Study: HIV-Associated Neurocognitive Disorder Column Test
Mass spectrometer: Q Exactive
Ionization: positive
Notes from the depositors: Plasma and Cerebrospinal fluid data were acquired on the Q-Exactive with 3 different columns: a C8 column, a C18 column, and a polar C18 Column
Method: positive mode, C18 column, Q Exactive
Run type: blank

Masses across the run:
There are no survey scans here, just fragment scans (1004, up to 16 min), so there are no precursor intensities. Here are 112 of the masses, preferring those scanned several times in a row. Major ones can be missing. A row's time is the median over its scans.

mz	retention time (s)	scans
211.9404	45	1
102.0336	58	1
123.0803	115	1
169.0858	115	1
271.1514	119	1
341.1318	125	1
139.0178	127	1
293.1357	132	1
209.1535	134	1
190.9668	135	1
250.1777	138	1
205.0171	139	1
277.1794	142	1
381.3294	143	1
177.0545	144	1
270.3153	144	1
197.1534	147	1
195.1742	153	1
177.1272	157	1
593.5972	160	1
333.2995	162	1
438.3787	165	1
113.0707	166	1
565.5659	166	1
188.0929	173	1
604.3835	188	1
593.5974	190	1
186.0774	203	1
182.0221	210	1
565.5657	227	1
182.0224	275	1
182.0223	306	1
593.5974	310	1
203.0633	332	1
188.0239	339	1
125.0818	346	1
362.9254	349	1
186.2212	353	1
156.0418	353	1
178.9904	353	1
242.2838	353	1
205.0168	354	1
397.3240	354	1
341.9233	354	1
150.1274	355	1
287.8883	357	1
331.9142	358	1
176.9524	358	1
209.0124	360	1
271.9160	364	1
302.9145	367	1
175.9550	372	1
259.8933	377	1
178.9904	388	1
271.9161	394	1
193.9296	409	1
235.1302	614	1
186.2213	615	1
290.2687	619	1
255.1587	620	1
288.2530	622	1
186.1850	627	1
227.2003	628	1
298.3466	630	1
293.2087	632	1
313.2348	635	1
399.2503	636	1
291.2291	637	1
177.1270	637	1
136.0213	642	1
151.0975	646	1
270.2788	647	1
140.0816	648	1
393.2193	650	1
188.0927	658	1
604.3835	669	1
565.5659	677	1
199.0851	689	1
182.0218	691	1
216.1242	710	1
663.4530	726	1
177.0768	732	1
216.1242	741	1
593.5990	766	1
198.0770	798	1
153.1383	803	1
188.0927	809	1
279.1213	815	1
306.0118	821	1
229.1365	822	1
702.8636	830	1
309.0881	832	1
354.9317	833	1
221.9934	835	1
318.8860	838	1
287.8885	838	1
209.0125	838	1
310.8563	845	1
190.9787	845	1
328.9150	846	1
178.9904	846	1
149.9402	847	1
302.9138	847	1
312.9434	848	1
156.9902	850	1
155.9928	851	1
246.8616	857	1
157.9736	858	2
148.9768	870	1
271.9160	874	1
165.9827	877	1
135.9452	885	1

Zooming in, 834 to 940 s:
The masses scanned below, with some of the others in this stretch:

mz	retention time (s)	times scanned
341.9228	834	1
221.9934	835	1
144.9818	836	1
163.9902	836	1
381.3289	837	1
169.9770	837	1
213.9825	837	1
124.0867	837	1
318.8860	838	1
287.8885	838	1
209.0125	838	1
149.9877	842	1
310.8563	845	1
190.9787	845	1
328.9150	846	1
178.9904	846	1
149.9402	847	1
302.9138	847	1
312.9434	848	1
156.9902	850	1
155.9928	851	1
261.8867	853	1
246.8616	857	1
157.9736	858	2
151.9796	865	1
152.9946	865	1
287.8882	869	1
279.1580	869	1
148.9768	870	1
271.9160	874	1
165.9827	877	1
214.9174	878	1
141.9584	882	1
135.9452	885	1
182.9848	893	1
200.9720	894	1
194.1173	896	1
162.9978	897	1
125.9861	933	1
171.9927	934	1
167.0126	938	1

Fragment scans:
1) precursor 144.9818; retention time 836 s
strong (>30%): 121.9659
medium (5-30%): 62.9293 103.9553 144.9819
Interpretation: Reads as inorganic or metal-containing ion.

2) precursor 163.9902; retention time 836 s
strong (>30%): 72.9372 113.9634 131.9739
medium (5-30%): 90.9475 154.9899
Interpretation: Reads as inorganic or metal-containing ion.

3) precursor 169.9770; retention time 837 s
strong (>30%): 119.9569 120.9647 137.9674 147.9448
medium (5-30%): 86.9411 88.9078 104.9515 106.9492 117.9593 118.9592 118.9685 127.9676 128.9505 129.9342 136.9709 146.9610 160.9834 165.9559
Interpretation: Reads as inorganic or metal-containing ion.

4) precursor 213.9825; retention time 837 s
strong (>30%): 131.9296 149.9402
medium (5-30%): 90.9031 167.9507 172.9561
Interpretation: Reads as inorganic or metal-containing ion.

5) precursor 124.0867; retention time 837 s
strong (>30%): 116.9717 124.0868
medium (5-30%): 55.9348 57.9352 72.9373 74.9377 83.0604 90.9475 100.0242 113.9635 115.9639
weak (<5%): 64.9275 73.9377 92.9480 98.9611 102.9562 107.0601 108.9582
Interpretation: Ion formula C6H10N3+; adduct and structure open. Some main peaks are unassigned, so the spectrum may be mixed.

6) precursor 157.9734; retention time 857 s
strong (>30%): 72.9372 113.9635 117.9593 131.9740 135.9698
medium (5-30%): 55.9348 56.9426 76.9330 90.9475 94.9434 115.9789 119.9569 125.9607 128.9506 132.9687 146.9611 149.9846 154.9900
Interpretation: Reads as inorganic or metal-containing ion.

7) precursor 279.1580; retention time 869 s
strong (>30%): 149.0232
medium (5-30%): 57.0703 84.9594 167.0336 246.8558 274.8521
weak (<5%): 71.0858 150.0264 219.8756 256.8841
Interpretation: Ion formula C16H23O4+; adduct and structure open.
Ranked candidates for C16H22O4 [M+H]+: Diisobutyl phthalate, CC(C)COC(=O)c1ccccc1C(=O)OCC(C)C: 0.15; Octyl hydrogen phthalate, CCCCCCCCOC(=O)c1ccccc1C(=O)O: 0.05; MEHP, CCCCC(CC)COC(=O)c1ccccc1C(=O)O: 0.04; none of these: 0.76
Annotated peaks: 167.0336 = C8H7O4+ (C8H16 lost); 149.0232 = C8H5O3+ (C8H18O lost); 71.0858 = C5H11+; 57.0703 = C4H9+

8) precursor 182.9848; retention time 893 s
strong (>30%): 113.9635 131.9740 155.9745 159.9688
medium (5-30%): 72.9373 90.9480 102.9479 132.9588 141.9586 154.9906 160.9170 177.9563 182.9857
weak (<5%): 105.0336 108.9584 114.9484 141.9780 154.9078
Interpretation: Reads as inorganic or metal-containing ion.

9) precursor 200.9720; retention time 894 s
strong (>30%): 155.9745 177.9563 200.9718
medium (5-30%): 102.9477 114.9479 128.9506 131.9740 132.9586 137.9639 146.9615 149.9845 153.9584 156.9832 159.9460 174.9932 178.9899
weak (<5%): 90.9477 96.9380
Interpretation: Reads as inorganic or metal-containing ion.

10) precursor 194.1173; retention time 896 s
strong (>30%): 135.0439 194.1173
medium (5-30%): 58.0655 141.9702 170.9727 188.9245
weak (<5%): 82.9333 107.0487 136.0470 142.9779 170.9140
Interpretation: Tentatively (4-carboxyphenyl)methyl-trimethylazanium, C[N+](C)(C)Cc1ccc(C(=O)O)cc1 (C11H16NO2, [M]+).
Ranked candidates for C11H16NO2 [M]+: (4-carboxyphenyl)methyl-trimethylazanium, C[N+](C)(C)Cc1ccc(C(=O)O)cc1: 0.65; (3-carboxyphenyl)methyl-trimethylazanium, C[N+](C)(C)Cc1cccc(C(=O)O)c1: 0.03; none of these: 0.32
Annotated peaks: 194.1173 = C11H16NO2+ precursor; 135.0439 = C8H7O2+ (C3H9N lost); 107.0487 = C7H7O+ (C4H9NO lost); 58.0655 = C3H8N+ (C8H8O2 lost)

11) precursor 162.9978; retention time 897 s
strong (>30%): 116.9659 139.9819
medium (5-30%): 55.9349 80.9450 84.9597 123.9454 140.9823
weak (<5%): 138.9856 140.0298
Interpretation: Reads as inorganic or metal-containing ion.

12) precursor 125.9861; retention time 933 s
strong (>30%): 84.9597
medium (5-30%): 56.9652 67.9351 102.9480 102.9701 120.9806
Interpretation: Reads as inorganic or metal-containing ion.

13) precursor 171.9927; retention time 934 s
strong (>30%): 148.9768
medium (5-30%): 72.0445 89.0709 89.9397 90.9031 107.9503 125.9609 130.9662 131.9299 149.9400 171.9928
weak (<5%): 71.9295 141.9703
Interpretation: Reads as inorganic or metal-containing ion.

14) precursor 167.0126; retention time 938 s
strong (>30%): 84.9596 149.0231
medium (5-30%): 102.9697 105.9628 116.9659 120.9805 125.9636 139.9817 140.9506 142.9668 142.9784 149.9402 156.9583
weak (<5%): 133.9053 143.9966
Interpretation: Reads as inorganic or metal-containing ion.

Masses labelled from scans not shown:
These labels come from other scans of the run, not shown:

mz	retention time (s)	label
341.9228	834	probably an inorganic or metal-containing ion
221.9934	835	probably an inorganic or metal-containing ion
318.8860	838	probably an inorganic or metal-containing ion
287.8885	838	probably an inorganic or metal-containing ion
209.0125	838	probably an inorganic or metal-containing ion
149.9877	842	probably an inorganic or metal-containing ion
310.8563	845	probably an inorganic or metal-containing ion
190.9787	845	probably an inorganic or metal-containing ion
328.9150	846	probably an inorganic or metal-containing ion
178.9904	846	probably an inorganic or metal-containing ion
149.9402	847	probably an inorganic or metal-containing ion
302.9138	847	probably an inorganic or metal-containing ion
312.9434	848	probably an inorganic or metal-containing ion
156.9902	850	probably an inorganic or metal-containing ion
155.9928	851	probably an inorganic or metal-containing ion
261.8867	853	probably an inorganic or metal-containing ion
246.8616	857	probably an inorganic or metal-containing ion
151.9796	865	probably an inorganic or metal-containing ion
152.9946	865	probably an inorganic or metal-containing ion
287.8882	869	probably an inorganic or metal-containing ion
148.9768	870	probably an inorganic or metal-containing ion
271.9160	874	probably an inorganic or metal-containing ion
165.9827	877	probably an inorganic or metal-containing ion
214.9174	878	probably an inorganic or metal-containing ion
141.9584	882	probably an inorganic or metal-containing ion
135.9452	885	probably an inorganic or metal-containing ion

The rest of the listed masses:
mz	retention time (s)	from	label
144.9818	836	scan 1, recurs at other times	probably an inorganic or metal-containing ion (perhaps background, or a peak's tail)
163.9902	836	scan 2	probably an inorganic or metal-containing ion
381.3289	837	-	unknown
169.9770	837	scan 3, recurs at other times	probably an inorganic or metal-containing ion (perhaps background, or a peak's tail)
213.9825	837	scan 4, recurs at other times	probably an inorganic or metal-containing ion (perhaps background, or a peak's tail)
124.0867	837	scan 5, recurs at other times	probably C6H10N3+ (the spectrum may be mixed) (perhaps background, or a peak's tail)
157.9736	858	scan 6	probably an inorganic or metal-containing ion
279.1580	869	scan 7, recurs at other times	C16H23O4+ (perhaps background, or a peak's tail)
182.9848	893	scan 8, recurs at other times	probably an inorganic or metal-containing ion (perhaps background, or a peak's tail)
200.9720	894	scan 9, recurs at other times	probably an inorganic or metal-containing ion (perhaps background, or a peak's tail)
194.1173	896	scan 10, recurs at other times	tentatively (4-carboxyphenyl)methyl-trimethylazanium, C11H16NO2 [M]+, usually a lab contaminant (perhaps background, or a peak's tail)
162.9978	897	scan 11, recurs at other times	probably an inorganic or metal-containing ion (perhaps background, or a peak's tail)
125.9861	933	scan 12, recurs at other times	probably an inorganic or metal-containing ion (perhaps background, or a peak's tail)
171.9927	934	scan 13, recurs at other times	probably an inorganic or metal-containing ion (perhaps background, or a peak's tail)
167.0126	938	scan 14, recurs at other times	probably an inorganic or metal-containing ion (perhaps background, or a peak's tail)